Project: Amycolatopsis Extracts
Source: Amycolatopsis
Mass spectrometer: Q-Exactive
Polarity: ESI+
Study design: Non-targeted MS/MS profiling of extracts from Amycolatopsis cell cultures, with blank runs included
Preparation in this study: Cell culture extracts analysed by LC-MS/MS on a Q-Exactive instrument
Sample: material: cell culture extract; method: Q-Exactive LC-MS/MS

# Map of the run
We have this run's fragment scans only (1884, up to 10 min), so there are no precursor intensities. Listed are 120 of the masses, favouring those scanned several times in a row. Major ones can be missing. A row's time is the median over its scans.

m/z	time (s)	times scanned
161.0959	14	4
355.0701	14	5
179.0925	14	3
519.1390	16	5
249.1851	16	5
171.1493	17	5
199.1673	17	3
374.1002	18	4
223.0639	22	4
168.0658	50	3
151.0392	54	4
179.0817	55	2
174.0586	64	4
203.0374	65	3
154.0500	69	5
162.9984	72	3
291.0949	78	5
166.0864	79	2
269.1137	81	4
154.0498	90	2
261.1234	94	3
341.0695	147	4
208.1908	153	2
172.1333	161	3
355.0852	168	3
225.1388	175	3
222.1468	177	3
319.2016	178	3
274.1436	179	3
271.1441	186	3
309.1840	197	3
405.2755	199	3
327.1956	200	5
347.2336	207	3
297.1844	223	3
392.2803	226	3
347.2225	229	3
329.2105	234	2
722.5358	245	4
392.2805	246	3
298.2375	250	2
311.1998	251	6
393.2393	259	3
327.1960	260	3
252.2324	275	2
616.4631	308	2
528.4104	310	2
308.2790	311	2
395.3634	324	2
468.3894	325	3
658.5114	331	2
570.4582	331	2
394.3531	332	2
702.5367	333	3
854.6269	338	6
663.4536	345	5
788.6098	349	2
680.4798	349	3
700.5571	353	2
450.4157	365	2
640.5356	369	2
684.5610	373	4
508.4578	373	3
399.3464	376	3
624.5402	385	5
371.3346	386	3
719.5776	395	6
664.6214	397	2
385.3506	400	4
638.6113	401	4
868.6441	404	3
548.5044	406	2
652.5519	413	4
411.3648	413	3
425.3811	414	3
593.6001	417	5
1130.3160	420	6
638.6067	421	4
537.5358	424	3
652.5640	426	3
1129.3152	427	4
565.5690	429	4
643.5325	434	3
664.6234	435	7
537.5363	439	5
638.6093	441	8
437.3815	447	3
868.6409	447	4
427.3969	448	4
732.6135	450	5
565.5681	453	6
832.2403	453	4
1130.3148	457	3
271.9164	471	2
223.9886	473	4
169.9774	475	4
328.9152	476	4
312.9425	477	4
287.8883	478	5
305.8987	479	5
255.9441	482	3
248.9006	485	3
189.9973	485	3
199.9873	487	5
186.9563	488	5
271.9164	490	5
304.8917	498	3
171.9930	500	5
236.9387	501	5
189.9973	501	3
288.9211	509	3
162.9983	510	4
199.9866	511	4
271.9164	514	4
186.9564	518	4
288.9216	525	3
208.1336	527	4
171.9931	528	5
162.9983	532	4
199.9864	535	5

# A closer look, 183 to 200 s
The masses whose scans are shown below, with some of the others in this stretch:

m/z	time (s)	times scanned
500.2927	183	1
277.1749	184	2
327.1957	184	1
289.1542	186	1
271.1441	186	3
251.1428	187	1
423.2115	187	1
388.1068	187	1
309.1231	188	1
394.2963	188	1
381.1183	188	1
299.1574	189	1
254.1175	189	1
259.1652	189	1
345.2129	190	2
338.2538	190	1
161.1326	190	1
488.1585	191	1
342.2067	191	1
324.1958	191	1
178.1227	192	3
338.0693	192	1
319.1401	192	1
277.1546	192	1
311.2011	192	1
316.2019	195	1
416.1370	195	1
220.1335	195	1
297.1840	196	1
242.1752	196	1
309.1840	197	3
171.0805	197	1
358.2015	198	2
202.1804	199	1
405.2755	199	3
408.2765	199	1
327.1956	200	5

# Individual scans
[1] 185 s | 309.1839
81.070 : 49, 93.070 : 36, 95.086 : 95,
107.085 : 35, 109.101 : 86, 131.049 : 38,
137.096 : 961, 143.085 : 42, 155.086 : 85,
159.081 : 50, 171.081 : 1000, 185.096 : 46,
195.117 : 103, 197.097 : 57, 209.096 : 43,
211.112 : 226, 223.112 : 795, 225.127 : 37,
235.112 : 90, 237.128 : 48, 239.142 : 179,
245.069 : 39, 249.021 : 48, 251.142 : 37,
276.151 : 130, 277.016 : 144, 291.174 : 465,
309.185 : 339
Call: Ion formula C21H25O2+; adduct and structure open. (p = 1.00).
Peaks: 81.070 C6H9+ | 95.086 C7H11+ | 109.101 C8H13+ | 137.096 C9H13O+ | 143.085 C11H11+ | 155.086 C12H11+ | 159.081 C11H11O+ | 171.081 C12H11O+ | 185.096 C13H13O+ | 195.117 C15H15+ | 197.097 C14H13O+ | 209.096 C15H13O+ | 211.112 C15H15O+ loss of C6H10O | 223.112 C16H15O+ loss of C5H10O | 235.112 C17H15O+ loss of C4H10O | 237.128 C17H17O+ loss of C4H8O | 239.142 C17H19O+ loss of C4H6O | 276.151 C20H20O+• | 291.174 C21H23O+ loss of H2O | 309.185 C21H25O2+ precursor

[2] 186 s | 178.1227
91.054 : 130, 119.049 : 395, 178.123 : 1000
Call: Ion formula C11H16NO+; adduct and structure open. (p = 0.99).
Peaks: 91.054 C7H7+ loss of C4H9NO | 119.049 C8H7O+ loss of C3H9N | 178.123 C11H16NO+ precursor
Candidates for C11H16NO [M]+, with the chance of each: trimethyl(phenacyl)azanium, C[N+](C)(C)CC(=O)c1ccccc1, p=0.19 | [(E)-2-(4-hydroxyphenyl)ethenyl]-trimethylazanium, C[N+](C)(C)C=Cc1ccc(O)cc1, p=0.06 | trimethyl-(4-methylbenzoyl)azanium, Cc1ccc(C(=O)[N+](C)(C)C)cc1, p=0.06 | (2-formylphenyl)methyl-trimethylazanium, C[N+](C)(C)Cc1ccccc1C=O, p=0.04 | other, p=0.65

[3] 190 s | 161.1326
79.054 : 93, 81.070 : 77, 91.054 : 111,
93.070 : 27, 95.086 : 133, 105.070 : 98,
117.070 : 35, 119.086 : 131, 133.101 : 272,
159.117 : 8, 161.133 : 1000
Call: Ion formula C12H17+; adduct and structure open. (p = 1.00).
Peaks: 79.054 C6H7+ loss of C6H10 | 81.070 C6H9+ loss of C6H8 | 91.054 C7H7+ loss of C5H10 | 93.070 C7H9+ loss of C5H8 | 95.086 C7H11+ loss of C5H6 | 105.070 C8H9+ loss of C4H8 | 117.070 C9H9+ loss of C3H8 | 119.086 C9H11+ loss of C3H6 | 133.101 C10H13+ loss of C2H4 | 161.133 C12H17+ precursor
Candidates for C12H18O [M+H-H2O]+, with the chance of each: CC1(C)C2CC=C(C3(O)CC3)C1C2, p=0.12 | 2-ethenyl-6-ethylidenebicyclo[2.2.2]octan-2-ol, C=CC1(O)CC2CCC1C(=CC)C2, p=0.08 | other, p=0.80

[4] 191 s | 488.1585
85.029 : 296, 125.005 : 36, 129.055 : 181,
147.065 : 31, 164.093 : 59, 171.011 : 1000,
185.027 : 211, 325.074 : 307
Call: By mass alone: 85.029 C4H5O2+. Formula candidates: C21H30NO10S+ 0.25. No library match.

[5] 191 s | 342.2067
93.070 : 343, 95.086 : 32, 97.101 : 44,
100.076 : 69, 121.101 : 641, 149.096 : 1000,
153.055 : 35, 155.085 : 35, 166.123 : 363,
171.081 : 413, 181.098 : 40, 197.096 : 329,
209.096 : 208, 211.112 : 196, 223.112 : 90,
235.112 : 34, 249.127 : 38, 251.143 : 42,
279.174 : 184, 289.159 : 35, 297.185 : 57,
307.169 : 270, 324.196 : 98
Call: Ion formula C21H28NO3+; adduct and structure open. (p = 0.98).
Peaks: 93.070 C7H9+ | 97.101 C7H13+ | 100.076 C5H10NO+ | 121.101 C9H13+ | 149.096 C10H13O+ | 166.123 C10H16NO+ | 171.081 C12H11O+ | 197.096 C14H13O+ | 209.096 C15H13O+ | 211.112 C15H15O+ | 223.112 C16H15O+ | 251.143 C18H19O+ loss of C3H9NO2 | 279.174 C20H23O+ loss of CH5NO2 | 297.185 C20H25O2+ loss of CH3NO | 307.169 C21H23O2+ loss of H2O + NH3 | 324.196 C21H26NO2+ loss of H2O

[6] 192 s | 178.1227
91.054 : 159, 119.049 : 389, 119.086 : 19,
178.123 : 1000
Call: Ion formula C11H16NO+; adduct and structure open. (p = 1.00).
Peaks: 91.054 C7H7+ loss of C4H9NO | 119.049 C8H7O+ loss of C3H9N | 119.086 C9H11+ loss of C2H5NO | 178.123 C11H16NO+ precursor

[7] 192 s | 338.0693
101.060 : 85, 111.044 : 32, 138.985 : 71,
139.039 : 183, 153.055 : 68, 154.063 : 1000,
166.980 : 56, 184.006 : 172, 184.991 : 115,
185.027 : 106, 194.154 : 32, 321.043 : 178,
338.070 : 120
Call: Mass differences fit NH3 to 321.043. Formula candidates: C15H16NO6S+ 0.84. If C15H16NO6S+: peaks explained: 321.043 C15H13O6S+, 185.027 C8H9O3S+, 184.991 C7H5O4S+, 184.006 C7H6NO3S+, 153.055 C8H9O3+, 139.039 C7H7O3+, 101.060 C5H9O2+. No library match.

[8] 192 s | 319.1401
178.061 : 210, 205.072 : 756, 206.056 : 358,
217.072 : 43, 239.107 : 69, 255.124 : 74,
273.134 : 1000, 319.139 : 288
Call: C15H19N4O4+; most likely C15H18N4O4 as [M+H]+. No structure assigned. (p = 0.99).
Peaks: 178.061 C8H8N3O2+ | 205.072 C9H9N4O2+ | 206.056 C9H8N3O3+ | 217.072 C10H9N4O2+ | 255.124 C14H15N4O+ loss of CH2O2 + H2O | 273.134 C14H17N4O2+ loss of CH2O2 | 319.139 C15H19N4O4+ precursor
Candidates for C15H18N4O4 [M+H]+, with the chance of each: CCC(C)C(NC(=O)c1ccc2nc(C)[nH]c(=O)c2n1)C(=O)O (in silico), p=0.15 | other, p=0.85

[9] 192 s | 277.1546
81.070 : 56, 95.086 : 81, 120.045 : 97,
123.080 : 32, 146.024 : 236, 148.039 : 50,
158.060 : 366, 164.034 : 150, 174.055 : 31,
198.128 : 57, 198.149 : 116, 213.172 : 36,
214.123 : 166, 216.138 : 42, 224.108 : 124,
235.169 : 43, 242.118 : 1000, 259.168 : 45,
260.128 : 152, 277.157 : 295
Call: Ion formula C15H21N2O3+; adduct and structure open. (p = 0.91).
Peaks: 81.070 C6H9+ | 95.086 C7H11+ | 120.045 C7H6NO+ | 148.039 C8H6NO2+ | 158.060 C10H8NO+ | 164.034 C8H6NO3+ | 198.128 C14H16N+ loss of CH5NO3 | 214.123 C14H16NO+ loss of CH5NO2 | 216.138 C14H18NO+ loss of CH3NO2 | 224.108 C15H14NO+ loss of 2 H2O + NH3 | 242.118 C15H16NO2+ loss of H2O + NH3 | 260.128 C15H18NO3+ loss of NH3 | 277.157 C15H21N2O3+ precursor

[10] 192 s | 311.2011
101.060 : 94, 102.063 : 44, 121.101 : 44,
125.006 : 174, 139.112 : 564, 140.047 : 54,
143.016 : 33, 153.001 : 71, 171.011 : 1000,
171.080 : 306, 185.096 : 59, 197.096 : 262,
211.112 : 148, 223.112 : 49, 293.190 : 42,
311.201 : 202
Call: C21H27O2+; most likely C21H26O2 as [M+H]+. No structure assigned. (p = 0.76).
Peaks: 101.060 C5H9O2+ | 121.101 C9H13+ | 139.112 C9H15O+ | 171.080 C12H11O+ | 185.096 C13H13O+ | 197.096 C14H13O+ | 211.112 C15H15O+ | 223.112 C16H15O+ loss of C5H12O | 293.190 C21H25O+ loss of H2O | 311.201 C21H27O2+ precursor
Candidates for C21H26O2 [M+H]+, with the chance of each: CC#Cc1cc2c(cc1O)CCC1C2CCC2(C)C(O)CCC12, p=0.14 | Cc1cc2cc3c(cc2o1)CCC1C3CCC2(C)C(O)CCC12, p=0.09 | Altrenogest, C=CCC1(O)CCC2C3CCC4=CC(=O)CCC4=C3C=CC21C, p=0.08 | other, p=0.69

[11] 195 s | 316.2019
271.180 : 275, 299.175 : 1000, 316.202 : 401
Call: C18H26N3O2+; most likely C18H25N3O2 as [M+H]+. No structure assigned. (p = 0.92).
Peaks: 271.180 C17H23N2O+ loss of CH3NO | 299.175 C18H23N2O2+ loss of NH3 | 316.202 C18H26N3O2+ precursor

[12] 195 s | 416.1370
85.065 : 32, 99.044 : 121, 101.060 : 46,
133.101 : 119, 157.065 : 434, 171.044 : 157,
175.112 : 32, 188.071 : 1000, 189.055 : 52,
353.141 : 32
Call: By mass alone: 133.101 C10H13+. Formula candidates: C18H26NO8S+ 0.33. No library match.

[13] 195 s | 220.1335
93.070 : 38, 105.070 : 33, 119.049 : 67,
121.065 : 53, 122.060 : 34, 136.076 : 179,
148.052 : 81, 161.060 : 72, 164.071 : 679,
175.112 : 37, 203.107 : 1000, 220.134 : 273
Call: Ion formula C13H18NO2+; adduct and structure open. (p = 0.98).
Peaks: 119.049 C8H7O+ | 121.065 C8H9O+ loss of C5H9NO | 136.076 C8H10NO+ loss of C5H8O | 161.060 C10H9O2+ loss of C3H9N | 164.071 C9H10NO2+ loss of C4H8 | 203.107 C13H15O2+ loss of NH3 | 220.134 C13H18NO2+ precursor

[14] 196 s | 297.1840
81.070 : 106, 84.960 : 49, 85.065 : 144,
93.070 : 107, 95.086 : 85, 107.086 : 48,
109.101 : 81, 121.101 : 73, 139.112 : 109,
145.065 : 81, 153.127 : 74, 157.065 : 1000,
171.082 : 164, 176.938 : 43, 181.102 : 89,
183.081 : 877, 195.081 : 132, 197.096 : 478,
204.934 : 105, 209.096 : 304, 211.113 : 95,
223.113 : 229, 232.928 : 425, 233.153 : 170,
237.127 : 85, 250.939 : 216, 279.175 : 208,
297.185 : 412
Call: Ion formula C20H25O2+; adduct and structure open. (p = 1.00).
Peaks: 81.070 C6H9+ | 85.065 C5H9O+ | 93.070 C7H9+ | 95.086 C7H11+ | 107.086 C8H11+ | 109.101 C8H13+ | 121.101 C9H13+ | 139.112 C9H15O+ | 145.065 C10H9O+ | 153.127 C10H17O+ | 157.065 C11H9O+ | 181.102 C14H13+ | 183.081 C13H11O+ | 195.081 C14H11O+ | 197.096 C14H13O+ | 209.096 C15H13O+ loss of C5H12O | 211.113 C15H15O+ loss of C5H10O | 223.113 C16H15O+ loss of C4H10O | 233.153 C15H21O2+ loss of C5H4 | 237.127 C17H17O+ loss of C3H8O | 279.175 C20H23O+ loss of H2O | 297.185 C20H25O2+ precursor

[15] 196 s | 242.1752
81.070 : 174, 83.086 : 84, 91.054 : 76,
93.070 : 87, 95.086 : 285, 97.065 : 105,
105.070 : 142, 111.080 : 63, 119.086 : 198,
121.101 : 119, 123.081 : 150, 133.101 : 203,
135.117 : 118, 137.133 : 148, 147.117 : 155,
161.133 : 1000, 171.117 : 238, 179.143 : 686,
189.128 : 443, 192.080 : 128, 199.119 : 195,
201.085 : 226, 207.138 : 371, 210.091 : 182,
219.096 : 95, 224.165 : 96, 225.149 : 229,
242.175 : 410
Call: C13H24NO3+; most likely C13H20O3 as [M+NH4]+. No structure assigned. (p = 0.84).
Peaks: 81.070 C6H9+ | 83.086 C6H11+ | 91.054 C7H7+ | 93.070 C7H9+ | 95.086 C7H11+ | 97.065 C6H9O+ | 105.070 C8H9+ | 111.080 C7H11O+ | 119.086 C9H11+ | 121.101 C9H13+ | 123.081 C8H11O+ | 133.101 C10H13+ | 135.117 C10H15+ | 137.133 C10H17+ | 147.117 C11H15+ | 161.133 C12H17+ | 171.117 C13H15+ | 179.143 C12H19O+ loss of CH5NO2 | 189.128 C13H17O+ loss of 2 H2O + NH3 | 207.138 C13H19O2+ loss of H2O + NH3 | 224.165 C13H22NO2+ loss of H2O | 225.149 C13H21O3+ loss of NH3 | 242.175 C13H24NO3+ precursor

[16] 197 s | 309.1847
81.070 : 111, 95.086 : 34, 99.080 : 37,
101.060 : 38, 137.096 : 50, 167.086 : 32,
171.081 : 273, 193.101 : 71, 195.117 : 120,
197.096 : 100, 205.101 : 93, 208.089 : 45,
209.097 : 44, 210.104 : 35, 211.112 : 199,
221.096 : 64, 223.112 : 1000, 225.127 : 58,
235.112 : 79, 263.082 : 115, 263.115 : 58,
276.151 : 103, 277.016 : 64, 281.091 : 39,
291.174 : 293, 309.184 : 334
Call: Ion formula C21H25O2+; adduct and structure open. (p = 1.00).
Peaks: 81.070 C6H9+ | 137.096 C9H13O+ | 171.081 C12H11O+ | 193.101 C15H13+ | 195.117 C15H15+ | 197.096 C14H13O+ | 205.101 C16H13+ | 209.097 C15H13O+ | 211.112 C15H15O+ loss of C6H10O | 221.096 C16H13O+ loss of C5H12O | 223.112 C16H15O+ loss of C5H10O | 225.127 C16H17O+ loss of C5H8O | 235.112 C17H15O+ loss of C4H10O | 276.151 C20H20O+• | 291.174 C21H23O+ loss of H2O | 309.184 C21H25O2+ precursor

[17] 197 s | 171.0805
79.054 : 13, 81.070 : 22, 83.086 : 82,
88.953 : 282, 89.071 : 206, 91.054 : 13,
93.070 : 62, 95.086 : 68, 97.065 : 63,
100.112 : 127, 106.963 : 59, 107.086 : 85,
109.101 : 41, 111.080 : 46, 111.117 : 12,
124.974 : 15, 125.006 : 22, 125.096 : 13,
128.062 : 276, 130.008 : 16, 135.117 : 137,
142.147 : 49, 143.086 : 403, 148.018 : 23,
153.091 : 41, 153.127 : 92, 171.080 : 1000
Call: Ion formula C12H11O+; adduct and structure open.

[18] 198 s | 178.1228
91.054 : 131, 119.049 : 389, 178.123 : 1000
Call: Ion formula C11H16NO+; adduct and structure open. (p = 0.99).
Peaks: 91.054 C7H7+ loss of C4H9NO | 119.049 C8H7O+ loss of C3H9N | 178.123 C11H16NO+ precursor
Candidates for C11H16NO [M]+, with the chance of each: trimethyl(phenacyl)azanium, C[N+](C)(C)CC(=O)c1ccccc1, p=0.19 | [(E)-2-(4-hydroxyphenyl)ethenyl]-trimethylazanium, C[N+](C)(C)C=Cc1ccc(O)cc1, p=0.06 | trimethyl-(4-methylbenzoyl)azanium, Cc1ccc(C(=O)[N+](C)(C)C)cc1, p=0.06 | (2-formylphenyl)methyl-trimethylazanium, C[N+](C)(C)Cc1ccccc1C=O, p=0.04 | other, p=0.65

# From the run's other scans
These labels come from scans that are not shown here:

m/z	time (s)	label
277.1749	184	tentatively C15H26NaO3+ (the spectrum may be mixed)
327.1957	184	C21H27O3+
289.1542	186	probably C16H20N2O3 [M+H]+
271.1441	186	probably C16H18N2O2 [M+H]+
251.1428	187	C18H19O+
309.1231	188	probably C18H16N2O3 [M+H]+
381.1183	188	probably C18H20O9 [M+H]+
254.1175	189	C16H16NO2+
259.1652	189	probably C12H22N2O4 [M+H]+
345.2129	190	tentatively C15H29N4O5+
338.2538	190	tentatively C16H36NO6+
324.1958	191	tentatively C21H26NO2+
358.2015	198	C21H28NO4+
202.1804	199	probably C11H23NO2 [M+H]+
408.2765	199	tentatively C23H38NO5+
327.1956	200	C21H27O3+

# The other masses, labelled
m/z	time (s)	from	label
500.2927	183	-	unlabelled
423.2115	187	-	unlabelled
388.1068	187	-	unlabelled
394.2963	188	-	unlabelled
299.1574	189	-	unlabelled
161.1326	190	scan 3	C12H17+
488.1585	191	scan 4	unlabelled
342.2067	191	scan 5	C21H28NO3+
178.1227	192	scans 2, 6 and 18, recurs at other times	C11H16NO+ (perhaps background, or a peak's tail)
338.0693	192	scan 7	unlabelled
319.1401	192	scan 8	probably C15H18N4O4 [M+H]+
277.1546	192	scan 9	C15H21N2O3+
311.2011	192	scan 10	probably C21H26O2 [M+H]+
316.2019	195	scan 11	probably C18H25N3O2 [M+H]+
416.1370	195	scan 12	unlabelled
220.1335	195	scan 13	C13H18NO2+
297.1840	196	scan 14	C20H25O2+
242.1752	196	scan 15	probably C13H20O3 [M+NH4]+
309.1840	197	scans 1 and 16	C21H25O2+
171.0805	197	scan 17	probably C12H11O+
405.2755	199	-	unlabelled